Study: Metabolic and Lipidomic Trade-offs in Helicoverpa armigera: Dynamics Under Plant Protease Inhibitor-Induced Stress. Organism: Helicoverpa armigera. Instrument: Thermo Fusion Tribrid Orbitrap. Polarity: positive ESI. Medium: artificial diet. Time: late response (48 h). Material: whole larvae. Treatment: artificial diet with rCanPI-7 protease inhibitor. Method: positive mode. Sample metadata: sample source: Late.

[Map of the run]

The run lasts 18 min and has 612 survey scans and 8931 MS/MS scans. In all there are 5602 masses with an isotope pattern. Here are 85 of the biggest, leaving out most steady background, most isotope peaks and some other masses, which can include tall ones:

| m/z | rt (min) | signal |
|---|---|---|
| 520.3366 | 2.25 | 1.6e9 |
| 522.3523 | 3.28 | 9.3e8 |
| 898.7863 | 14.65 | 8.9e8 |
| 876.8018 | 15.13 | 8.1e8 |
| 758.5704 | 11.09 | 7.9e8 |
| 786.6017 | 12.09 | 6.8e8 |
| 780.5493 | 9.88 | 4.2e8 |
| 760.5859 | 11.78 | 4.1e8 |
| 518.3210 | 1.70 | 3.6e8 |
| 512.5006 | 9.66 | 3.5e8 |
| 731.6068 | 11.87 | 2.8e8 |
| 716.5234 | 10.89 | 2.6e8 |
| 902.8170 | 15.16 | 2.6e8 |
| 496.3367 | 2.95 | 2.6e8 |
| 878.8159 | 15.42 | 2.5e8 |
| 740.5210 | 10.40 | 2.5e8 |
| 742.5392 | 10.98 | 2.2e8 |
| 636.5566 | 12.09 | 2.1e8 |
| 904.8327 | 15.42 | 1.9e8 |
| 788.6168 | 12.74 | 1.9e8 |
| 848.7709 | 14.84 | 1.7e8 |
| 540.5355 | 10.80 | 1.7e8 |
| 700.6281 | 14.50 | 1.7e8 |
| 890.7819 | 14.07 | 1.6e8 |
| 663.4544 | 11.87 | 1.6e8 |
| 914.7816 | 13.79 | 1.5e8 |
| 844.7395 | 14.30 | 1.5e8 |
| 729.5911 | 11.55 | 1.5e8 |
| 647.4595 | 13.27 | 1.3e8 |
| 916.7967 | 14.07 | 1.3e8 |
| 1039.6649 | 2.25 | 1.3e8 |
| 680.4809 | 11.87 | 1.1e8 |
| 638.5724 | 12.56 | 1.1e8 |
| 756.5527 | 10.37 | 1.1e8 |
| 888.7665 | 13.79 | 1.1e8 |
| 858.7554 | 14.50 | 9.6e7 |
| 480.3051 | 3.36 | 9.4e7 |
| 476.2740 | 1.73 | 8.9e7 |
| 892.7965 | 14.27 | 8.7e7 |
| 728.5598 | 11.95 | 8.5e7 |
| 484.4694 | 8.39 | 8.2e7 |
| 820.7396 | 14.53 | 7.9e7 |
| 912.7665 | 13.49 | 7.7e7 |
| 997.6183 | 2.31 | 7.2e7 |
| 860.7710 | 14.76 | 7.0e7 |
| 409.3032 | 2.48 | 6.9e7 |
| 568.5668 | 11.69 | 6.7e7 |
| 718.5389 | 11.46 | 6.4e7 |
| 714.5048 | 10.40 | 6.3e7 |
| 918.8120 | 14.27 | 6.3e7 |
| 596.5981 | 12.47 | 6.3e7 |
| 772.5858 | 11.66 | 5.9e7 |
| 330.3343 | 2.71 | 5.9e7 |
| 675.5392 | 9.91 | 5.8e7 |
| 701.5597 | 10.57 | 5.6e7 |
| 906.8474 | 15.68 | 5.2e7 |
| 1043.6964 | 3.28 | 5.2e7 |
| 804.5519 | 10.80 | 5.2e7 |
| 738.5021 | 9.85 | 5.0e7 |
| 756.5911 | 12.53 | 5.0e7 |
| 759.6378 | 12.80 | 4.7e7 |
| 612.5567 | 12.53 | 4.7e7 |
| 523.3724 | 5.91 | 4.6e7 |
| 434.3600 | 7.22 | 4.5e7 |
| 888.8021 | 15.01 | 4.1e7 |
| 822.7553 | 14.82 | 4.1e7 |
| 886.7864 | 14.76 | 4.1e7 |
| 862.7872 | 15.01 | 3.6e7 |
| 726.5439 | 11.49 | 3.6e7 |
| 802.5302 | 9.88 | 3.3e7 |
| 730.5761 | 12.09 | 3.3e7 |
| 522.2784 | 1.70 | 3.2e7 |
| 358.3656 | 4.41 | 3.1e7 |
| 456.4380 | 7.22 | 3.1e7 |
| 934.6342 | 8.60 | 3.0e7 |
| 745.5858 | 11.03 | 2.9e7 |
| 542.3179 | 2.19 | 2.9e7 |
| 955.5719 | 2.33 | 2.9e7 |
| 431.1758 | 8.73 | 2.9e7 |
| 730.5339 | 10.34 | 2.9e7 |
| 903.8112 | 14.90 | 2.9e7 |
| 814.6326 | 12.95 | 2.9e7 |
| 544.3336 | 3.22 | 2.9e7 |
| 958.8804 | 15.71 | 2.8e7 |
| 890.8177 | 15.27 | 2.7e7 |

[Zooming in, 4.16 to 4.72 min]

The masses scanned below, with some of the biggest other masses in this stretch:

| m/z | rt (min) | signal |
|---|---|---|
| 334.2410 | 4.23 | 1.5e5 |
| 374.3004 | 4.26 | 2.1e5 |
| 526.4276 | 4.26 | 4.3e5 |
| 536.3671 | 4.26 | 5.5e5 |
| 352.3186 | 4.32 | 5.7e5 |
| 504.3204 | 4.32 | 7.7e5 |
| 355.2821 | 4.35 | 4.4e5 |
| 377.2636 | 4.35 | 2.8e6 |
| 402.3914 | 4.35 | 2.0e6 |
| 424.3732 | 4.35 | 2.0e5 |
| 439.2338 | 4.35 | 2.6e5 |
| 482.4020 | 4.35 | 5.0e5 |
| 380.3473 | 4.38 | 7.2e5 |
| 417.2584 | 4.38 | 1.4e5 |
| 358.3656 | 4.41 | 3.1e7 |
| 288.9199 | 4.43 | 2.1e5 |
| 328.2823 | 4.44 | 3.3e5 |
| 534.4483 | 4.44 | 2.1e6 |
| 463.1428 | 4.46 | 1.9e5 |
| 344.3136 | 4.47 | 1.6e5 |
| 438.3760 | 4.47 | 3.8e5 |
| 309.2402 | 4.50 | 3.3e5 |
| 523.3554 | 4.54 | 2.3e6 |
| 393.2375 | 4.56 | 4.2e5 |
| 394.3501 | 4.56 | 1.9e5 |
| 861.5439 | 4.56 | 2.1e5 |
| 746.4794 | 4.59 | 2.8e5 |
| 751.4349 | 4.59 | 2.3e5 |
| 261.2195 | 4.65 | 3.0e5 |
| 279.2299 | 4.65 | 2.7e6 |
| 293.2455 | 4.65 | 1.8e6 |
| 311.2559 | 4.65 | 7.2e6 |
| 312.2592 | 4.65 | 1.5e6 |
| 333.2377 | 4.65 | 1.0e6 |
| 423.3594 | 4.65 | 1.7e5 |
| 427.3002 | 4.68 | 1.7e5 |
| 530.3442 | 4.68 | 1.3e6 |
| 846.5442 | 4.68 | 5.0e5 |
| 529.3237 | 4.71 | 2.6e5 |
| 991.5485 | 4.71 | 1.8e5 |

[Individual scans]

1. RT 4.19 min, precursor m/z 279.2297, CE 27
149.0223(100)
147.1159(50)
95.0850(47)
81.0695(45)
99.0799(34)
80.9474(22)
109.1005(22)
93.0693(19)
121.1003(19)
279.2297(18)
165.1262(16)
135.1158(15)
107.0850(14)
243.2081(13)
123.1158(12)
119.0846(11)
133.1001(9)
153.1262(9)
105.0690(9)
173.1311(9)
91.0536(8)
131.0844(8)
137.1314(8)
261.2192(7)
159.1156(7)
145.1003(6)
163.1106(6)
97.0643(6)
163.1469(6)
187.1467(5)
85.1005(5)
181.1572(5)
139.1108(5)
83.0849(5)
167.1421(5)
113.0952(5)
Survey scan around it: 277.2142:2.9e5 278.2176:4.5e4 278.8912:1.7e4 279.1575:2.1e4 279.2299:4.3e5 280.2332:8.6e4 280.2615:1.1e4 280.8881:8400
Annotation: Ion formula C18H31O2+; adduct and structure open. (p = 1.00).
Peak formulas, by exact mass: 81.0695 C6H9+; 83.0849 C6H11+; 85.1005 C6H13+; 91.0536 C7H7+; 93.0693 C7H9+; 95.0850 C7H11+; 97.0643 C6H9O+; 99.0799 C6H11O+; 105.0690 C8H9+; 107.0850 C8H11+; 109.1005 C8H13+; 113.0952 C7H13O+; 119.0846 C9H11+; 121.1003 C9H13+; 123.1158 C9H15+; 131.0844 C10H11+; 133.1001 C10H13+; 135.1158 C10H15+; 137.1314 C10H17+; 139.1108 C9H15O+; 145.1003 C11H13+; 147.1159 C11H15+; 153.1262 C10H17O+; 163.1106 C11H15O+; 163.1469 C12H19+; 165.1262 C11H17O+; 167.1421 C11H19O+; 181.1572 C12H21O+; 243.2081 C18H27+; 261.2192 C18H29O+; 279.2297 C18H31O2+ (precursor)

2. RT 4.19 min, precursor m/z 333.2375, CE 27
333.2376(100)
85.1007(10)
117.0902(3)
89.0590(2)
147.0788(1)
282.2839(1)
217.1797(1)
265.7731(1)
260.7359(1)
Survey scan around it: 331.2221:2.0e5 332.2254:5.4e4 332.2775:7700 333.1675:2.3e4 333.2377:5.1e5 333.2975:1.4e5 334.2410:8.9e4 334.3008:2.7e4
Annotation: Tentative composition C19H34NaO3+. This ion alone may not settle the call. (p = 0.88).
Peak formulas, by exact mass: 85.1007 C6H13+; 117.0902 C6H13O2+; 217.1797 C12H25O3+; 333.2376 C19H34NaO3+ (precursor)

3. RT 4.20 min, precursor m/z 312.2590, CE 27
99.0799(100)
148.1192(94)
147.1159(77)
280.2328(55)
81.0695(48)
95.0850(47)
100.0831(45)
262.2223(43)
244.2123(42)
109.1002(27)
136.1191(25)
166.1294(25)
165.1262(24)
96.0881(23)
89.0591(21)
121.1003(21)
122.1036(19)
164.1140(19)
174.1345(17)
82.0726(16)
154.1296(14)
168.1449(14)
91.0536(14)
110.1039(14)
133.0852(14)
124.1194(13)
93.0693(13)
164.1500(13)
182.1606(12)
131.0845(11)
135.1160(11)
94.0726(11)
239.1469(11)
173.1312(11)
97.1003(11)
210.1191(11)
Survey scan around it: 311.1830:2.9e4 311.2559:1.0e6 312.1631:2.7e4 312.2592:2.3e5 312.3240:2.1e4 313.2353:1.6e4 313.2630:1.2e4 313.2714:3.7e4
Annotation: Tentative composition C19H35O3+. The selected precursor is its M+1 isotope peak.

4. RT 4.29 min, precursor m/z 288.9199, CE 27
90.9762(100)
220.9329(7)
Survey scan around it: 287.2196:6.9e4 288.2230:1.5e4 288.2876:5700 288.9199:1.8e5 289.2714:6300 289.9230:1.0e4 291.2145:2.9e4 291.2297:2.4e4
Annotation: Likely inorganic or metal-containing ion. (p = 0.65)

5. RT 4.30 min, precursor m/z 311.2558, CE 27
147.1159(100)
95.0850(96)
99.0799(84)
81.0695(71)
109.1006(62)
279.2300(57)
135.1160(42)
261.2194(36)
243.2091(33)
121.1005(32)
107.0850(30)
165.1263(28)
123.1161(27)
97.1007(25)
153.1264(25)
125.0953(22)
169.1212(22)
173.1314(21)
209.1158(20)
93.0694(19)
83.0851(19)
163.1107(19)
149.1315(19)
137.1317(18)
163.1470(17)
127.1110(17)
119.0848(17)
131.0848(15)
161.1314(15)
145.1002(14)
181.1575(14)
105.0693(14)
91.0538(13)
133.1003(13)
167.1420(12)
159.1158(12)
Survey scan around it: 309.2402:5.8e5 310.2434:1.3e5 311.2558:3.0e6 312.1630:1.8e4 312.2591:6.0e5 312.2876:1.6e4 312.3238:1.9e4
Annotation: Tentatively the lipid FA 18:2;O methyl ester (C19H34O3, [M+H]+). (p = 0.52).
Peak formulas, by exact mass: 81.0695 C6H9+; 83.0851 C6H11+; 91.0538 C7H7+; 93.0694 C7H9+; 95.0850 C7H11+; 97.1007 C7H13+; 99.0799 C6H11O+; 105.0693 C8H9+; 107.0850 C8H11+; 109.1006 C8H13+; 119.0848 C9H11+; 121.1005 C9H13+; 123.1161 C9H15+; 125.0953 C8H13O+; 127.1110 C8H15O+; 131.0848 C10H11+; 133.1003 C10H13+; 135.1160 C10H15+; 137.1317 C10H17+; 145.1002 C11H13+; 147.1159 C11H15+; 149.1315 C11H17+; 153.1264 C10H17O+; 159.1158 C12H15+; 161.1314 C12H17+; 163.1107 C11H15O+; 163.1470 C12H19+; 165.1263 C11H17O+; 167.1420 C11H19O+; 169.1212 C10H17O2+; 181.1575 C12H21O+; 243.2091 C18H27+; 261.2194 C18H29O+; 279.2300 C18H31O2+

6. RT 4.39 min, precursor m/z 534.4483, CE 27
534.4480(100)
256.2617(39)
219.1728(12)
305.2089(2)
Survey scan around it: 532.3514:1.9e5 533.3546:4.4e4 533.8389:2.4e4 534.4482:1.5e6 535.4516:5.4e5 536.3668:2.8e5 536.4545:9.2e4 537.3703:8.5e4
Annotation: Tentative composition C33H60NO4+. (p = 0.86). Class: Fatty Acyls.
Peak formulas, by exact mass: 219.1728 C15H23O+; 256.2617 C16H34NO+; 305.2089 C19H29O3+; 534.4480 C33H60NO4+ (precursor)
Chance of each structure for C33H59NO4 [M+H]+: CCCCCCCCCCCCN(CCO)CCOC(=O)CCc1cc(C(C)(C)C)c(O)c(C(C)(C)C)c1 (in silico): 10%; not listed: 90%

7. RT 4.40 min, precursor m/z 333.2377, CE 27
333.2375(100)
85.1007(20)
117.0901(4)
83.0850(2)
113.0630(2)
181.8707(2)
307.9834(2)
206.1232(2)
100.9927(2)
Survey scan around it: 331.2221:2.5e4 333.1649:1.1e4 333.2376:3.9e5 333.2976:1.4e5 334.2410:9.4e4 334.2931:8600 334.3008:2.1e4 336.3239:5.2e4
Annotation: Comes out with scan 5, and the two masses fit one molecule, C19H34O3, as [M+H]+ there and [M+Na]+ here. Probably FA 18:2;O methyl ester, C19H34O3, as [M+Na]+. This ion alone may not settle the call. (p = 0.75).
Peak formulas, by exact mass: 83.0850 C6H11+; 85.1007 C6H13+; 117.0901 C6H13O2+; 333.2375 C19H34NaO3+ (precursor)

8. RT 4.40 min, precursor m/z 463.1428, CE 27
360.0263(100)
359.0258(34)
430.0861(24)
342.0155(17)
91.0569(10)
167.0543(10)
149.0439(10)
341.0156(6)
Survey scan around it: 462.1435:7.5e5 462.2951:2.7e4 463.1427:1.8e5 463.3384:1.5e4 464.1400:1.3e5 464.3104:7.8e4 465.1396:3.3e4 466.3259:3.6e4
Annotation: Likely siloxane background ion. This scan alone may not settle the call. (p = 0.93)

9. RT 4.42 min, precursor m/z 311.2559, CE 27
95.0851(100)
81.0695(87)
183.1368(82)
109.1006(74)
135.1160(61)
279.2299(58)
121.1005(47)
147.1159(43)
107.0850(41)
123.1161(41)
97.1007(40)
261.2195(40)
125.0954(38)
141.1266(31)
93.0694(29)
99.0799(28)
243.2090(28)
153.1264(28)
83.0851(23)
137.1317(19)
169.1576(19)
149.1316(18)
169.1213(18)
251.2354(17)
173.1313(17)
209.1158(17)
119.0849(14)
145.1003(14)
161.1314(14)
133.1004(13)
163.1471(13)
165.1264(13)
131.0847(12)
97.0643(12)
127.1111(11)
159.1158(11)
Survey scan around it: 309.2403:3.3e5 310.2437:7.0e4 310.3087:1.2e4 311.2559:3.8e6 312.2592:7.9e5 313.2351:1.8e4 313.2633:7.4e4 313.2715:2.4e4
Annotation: Elutes with scan 7, and the two masses fit one molecule, C19H34O3, as [M+Na]+ there and [M+H]+ here. Probably FA 18:2;O methyl ester, C19H34O3, as [M+H]+. (p = 0.80).
Peak formulas, by exact mass: 81.0695 C6H9+; 83.0851 C6H11+; 93.0694 C7H9+; 95.0851 C7H11+; 97.0643 C6H9O+; 97.1007 C7H13+; 99.0799 C6H11O+; 107.0850 C8H11+; 109.1006 C8H13+; 119.0849 C9H11+; 121.1005 C9H13+; 123.1161 C9H15+; 125.0954 C8H13O+; 127.1111 C8H15O+; 131.0847 C10H11+; 133.1004 C10H13+; 135.1160 C10H15+; 137.1317 C10H17+; 141.1266 C9H17O+; 145.1003 C11H13+; 147.1159 C11H15+; 149.1316 C11H17+; 153.1264 C10H17O+; 159.1158 C12H15+; 161.1314 C12H17+; 163.1471 C12H19+; 165.1264 C11H17O+; 169.1213 C10H17O2+; 169.1576 C11H21O+; 183.1368 C11H19O2+; 243.2090 C18H27+; 251.2354 C17H31O+; 261.2195 C18H29O+; 279.2299 C18H31O2+

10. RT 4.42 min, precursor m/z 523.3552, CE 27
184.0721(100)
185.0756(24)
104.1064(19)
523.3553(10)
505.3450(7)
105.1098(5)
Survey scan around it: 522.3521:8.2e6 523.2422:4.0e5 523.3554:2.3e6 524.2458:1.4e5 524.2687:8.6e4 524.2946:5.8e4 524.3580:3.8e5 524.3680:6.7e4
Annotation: Ion formula C26H53NO7P+; adduct and structure open. The selected precursor is its M+1 isotope peak. (p = 0.94)

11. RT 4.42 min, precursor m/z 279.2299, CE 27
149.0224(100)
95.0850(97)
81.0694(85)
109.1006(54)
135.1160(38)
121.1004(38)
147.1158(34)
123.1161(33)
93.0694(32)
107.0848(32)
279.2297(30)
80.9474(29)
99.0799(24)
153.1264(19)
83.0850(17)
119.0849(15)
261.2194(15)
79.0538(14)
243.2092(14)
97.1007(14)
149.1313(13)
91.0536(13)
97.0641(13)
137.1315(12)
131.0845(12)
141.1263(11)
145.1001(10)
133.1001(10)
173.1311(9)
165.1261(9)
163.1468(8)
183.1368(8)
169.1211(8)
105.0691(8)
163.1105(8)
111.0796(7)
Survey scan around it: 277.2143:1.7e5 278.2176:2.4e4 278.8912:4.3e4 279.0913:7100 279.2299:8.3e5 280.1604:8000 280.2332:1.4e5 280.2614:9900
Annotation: Comes out with scan 5, whose fragments include this mass, so it may be a piece broken off in the ion source. From this scan alone: Ion formula C18H31O2+; adduct and structure open. (p = 1.00).
Peak formulas, by exact mass: 79.0538 C6H7+; 81.0694 C6H9+; 83.0850 C6H11+; 91.0536 C7H7+; 93.0694 C7H9+; 95.0850 C7H11+; 97.0641 C6H9O+; 97.1007 C7H13+; 99.0799 C6H11O+; 105.0691 C8H9+; 107.0848 C8H11+; 109.1006 C8H13+; 111.0796 C7H11O+; 119.0849 C9H11+; 121.1004 C9H13+; 123.1161 C9H15+; 131.0845 C10H11+; 133.1001 C10H13+; 135.1160 C10H15+; 137.1315 C10H17+; 141.1263 C9H17O+; 145.1001 C11H13+; 147.1158 C11H15+; 149.1313 C11H17+; 153.1264 C10H17O+; 163.1105 C11H15O+; 163.1468 C12H19+; 165.1261 C11H17O+; 169.1211 C10H17O2+; 183.1368 C11H19O2+; 243.2092 C18H27+; 261.2194 C18H29O+; 279.2297 C18H31O2+ (precursor)

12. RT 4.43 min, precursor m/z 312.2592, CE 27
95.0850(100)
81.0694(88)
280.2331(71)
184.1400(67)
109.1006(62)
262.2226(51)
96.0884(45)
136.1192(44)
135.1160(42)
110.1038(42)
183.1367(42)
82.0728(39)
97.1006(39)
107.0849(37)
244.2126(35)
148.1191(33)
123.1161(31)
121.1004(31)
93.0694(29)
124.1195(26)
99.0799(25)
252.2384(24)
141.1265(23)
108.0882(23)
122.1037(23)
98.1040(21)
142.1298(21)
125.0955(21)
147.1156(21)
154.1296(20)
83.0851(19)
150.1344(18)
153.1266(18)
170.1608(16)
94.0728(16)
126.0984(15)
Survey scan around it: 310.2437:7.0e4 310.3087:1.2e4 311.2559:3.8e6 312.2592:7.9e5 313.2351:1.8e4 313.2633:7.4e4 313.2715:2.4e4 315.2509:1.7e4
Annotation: Tentative composition C19H35O3+. The selected precursor is its M+1 isotope peak.

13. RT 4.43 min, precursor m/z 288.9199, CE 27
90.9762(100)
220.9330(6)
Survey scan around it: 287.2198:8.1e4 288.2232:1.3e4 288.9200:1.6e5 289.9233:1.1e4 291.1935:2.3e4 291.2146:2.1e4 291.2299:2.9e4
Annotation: Likely inorganic or metal-containing ion. (p = 0.65)

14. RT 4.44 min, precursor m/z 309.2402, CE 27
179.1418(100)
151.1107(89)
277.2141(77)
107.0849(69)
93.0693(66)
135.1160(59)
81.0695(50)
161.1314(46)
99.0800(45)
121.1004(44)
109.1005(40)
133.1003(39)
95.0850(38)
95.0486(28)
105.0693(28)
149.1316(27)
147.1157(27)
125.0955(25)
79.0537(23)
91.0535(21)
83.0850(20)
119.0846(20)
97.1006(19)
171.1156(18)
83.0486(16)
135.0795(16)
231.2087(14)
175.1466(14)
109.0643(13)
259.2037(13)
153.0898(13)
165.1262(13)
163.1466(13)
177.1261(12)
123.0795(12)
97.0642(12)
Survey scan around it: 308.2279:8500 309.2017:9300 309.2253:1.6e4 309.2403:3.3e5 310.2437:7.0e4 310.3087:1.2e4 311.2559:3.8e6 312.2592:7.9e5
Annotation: Probably FA 18:3;O methyl ester, C19H32O3, as [M+H]+. (p = 0.74).
Peak formulas, by exact mass: 79.0537 C6H7+; 81.0695 C6H9+; 83.0486 C5H7O+; 83.0850 C6H11+; 91.0535 C7H7+; 93.0693 C7H9+; 95.0486 C6H7O+; 95.0850 C7H11+; 97.0642 C6H9O+; 97.1006 C7H13+; 99.0800 C6H11O+; 105.0693 C8H9+; 107.0849 C8H11+; 109.0643 C7H9O+; 109.1005 C8H13+; 119.0846 C9H11+; 121.1004 C9H13+; 123.0795 C8H11O+; 125.0955 C8H13O+; 133.1003 C10H13+; 135.0795 C9H11O+; 135.1160 C10H15+; 147.1157 C11H15+; 149.1316 C11H17+; 151.1107 C10H15O+; 153.0898 C9H13O2+; 161.1314 C12H17+; 163.1466 C12H19+; 165.1262 C11H17O+; 175.1466 C13H19+; 177.1261 C12H17O+; 179.1418 C12H19O+; 231.2087 C17H27+; 259.2037 C18H27O+; 277.2141 C18H29O2+

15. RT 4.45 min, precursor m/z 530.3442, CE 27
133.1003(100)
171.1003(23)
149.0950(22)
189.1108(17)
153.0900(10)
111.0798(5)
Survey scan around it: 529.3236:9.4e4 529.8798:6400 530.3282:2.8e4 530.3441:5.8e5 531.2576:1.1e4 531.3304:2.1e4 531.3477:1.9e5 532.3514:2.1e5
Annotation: Ion C31H48NO6+, likely [M+NH4]+ of C31H44O6; structure open. (p = 0.89). Class: Benzene and substituted derivatives.
Peak formulas, by exact mass: 111.0798 C7H11O+; 133.1003 C10H13+; 149.0950 C10H13O+; 153.0900 C9H13O2+; 171.1003 C9H15O3+; 189.1108 C9H17O4+

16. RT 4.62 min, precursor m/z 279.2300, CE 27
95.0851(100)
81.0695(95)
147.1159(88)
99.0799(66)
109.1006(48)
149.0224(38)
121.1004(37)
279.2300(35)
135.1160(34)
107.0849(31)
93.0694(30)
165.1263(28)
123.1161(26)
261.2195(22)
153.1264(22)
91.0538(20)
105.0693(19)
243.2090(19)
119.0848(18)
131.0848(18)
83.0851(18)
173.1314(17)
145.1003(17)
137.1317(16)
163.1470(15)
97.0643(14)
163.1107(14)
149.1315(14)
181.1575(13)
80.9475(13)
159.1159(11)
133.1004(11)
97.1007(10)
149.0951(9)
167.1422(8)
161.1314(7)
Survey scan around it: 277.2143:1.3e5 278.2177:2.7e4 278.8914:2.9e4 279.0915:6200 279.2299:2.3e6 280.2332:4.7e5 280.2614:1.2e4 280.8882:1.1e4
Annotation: This mass peaks at the same time as that of scan 5, which has this ion among its fragments, so it may be a piece broken off in the ion source. From this scan alone: Ion formula C18H31O2+; adduct and structure open. (p = 1.00).
Peak formulas, by exact mass: 81.0695 C6H9+; 83.0851 C6H11+; 91.0538 C7H7+; 93.0694 C7H9+; 95.0851 C7H11+; 97.0643 C6H9O+; 97.1007 C7H13+; 99.0799 C6H11O+; 105.0693 C8H9+; 107.0849 C8H11+; 109.1006 C8H13+; 119.0848 C9H11+; 121.1004 C9H13+; 123.1161 C9H15+; 131.0848 C10H11+; 133.1004 C10H13+; 135.1160 C10H15+; 137.1317 C10H17+; 145.1003 C11H13+; 147.1159 C11H15+; 149.0951 C10H13O+; 149.1315 C11H17+; 153.1264 C10H17O+; 161.1314 C12H17+; 163.1107 C11H15O+; 163.1470 C12H19+; 165.1263 C11H17O+; 167.1422 C11H19O+; 181.1575 C12H21O+; 243.2090 C18H27+; 261.2195 C18H29O+; 279.2300 C18H31O2+ (precursor)

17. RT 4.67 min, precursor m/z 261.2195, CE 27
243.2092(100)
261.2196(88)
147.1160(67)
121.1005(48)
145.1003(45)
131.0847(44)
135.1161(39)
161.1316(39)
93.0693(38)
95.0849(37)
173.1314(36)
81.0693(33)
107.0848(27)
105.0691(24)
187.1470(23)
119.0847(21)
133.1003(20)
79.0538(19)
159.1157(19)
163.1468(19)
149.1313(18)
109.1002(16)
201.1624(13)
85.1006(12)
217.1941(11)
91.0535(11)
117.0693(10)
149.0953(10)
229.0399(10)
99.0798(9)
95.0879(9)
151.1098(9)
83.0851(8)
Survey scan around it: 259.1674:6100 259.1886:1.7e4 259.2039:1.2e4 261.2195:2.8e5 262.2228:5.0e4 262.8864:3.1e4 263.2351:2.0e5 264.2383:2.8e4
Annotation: Tentative composition C18H29O+. (p = 0.76).
Peak formulas, by exact mass: 79.0538 C6H7+; 81.0693 C6H9+; 83.0851 C6H11+; 85.1006 C6H13+; 91.0535 C7H7+; 93.0693 C7H9+; 95.0849 C7H11+; 99.0798 C6H11O+; 105.0691 C8H9+; 107.0848 C8H11+; 109.1002 C8H13+; 117.0693 C9H9+; 119.0847 C9H11+; 121.1005 C9H13+; 131.0847 C10H11+; 133.1003 C10H13+; 135.1161 C10H15+; 145.1003 C11H13+; 147.1160 C11H15+; 149.0953 C10H13O+; 149.1313 C11H17+; 151.1098 C10H15O+; 159.1157 C12H15+; 161.1316 C12H17+; 163.1468 C12H19+; 173.1314 C13H17+; 187.1470 C14H19+; 201.1624 C15H21+; 217.1941 C16H25+; 243.2092 C18H27+; 261.2196 C18H29O+ (precursor)

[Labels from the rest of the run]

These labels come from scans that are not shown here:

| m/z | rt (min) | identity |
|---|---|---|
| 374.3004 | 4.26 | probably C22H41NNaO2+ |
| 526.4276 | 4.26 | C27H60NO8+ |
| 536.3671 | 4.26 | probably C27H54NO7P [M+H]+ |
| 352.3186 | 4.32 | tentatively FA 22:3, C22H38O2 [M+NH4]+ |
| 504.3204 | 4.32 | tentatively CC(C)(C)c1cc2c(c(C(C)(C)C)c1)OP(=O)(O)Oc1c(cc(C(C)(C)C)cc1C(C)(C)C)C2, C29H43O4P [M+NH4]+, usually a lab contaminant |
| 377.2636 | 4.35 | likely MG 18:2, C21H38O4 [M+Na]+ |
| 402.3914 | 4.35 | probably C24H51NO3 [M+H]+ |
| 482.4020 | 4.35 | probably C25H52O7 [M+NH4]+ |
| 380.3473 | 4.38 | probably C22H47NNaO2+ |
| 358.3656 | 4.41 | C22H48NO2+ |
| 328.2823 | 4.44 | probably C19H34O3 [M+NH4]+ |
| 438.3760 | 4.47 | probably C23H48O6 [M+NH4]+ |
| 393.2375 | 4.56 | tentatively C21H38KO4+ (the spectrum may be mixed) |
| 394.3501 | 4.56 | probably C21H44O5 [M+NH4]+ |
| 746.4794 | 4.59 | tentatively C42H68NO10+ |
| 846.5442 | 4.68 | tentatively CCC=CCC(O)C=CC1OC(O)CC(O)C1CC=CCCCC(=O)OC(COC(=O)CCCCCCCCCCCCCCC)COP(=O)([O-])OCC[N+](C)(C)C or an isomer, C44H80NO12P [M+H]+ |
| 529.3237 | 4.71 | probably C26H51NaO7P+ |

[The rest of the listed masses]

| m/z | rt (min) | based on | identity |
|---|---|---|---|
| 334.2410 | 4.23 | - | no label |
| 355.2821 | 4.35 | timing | probably [M+H]+ of the molecule that gives 377.2636 (likely MG 18:2) |
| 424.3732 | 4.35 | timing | probably [M+Na]+ of the molecule that gives 402.3914 (C24H51NO3) |
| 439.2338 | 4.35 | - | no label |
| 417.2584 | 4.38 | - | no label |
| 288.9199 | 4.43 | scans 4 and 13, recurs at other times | probably an inorganic or metal-containing ion (perhaps background, or a peak's tail) |
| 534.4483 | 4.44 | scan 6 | tentatively C33H60NO4+ |
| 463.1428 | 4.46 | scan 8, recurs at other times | probably a siloxane background ion (perhaps background, or a peak's tail) |
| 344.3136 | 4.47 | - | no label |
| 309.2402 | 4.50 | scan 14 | likely FA 18:3;O methyl ester, C19H32O3 [M+H]+ |
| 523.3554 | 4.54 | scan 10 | perhaps an isotope peak of C26H53NO7P+ |
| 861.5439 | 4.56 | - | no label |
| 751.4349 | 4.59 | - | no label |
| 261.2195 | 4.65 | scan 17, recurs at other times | tentatively C18H29O+ (perhaps background, or a peak's tail) |
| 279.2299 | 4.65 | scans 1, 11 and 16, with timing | C18H31O2+, probably an in-source fragment of the molecule that gives 311.2559 (likely FA 18:2;O methyl ester) |
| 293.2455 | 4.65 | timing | probably [M+H-H2O]+ of the molecule that gives 311.2559 (likely FA 18:2;O methyl ester) |
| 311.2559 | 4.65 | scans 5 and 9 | likely FA 18:2;O methyl ester, C19H34O3 [M+H]+ |
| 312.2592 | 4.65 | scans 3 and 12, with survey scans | probably an isotope peak of 311.2559 |
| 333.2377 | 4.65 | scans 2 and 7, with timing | probably [M+Na]+ of the molecule that gives 311.2559 (likely FA 18:2;O methyl ester) |
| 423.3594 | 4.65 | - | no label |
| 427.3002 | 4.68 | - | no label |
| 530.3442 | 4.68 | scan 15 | probably C31H44O6 [M+NH4]+ |
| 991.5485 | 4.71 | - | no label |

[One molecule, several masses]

- At 4.35 min, 2 masses probably come from one molecule, likely MG 18:2 (C21H38O4): 377.2636 [M+Na]+ and 355.2821 [M+H]+.
- At 4.35 min, 2 masses probably come from one molecule, C24H51NO3: 402.3914 [M+H]+ and 424.3732 [M+Na]+.
- At 4.65 min, 4 masses probably come from one molecule, likely FA 18:2;O methyl ester (C19H34O3): 311.2559 [M+H]+, 333.2377 [M+Na]+, 293.2455 [M+H-H2O]+ and 279.2299 fragment.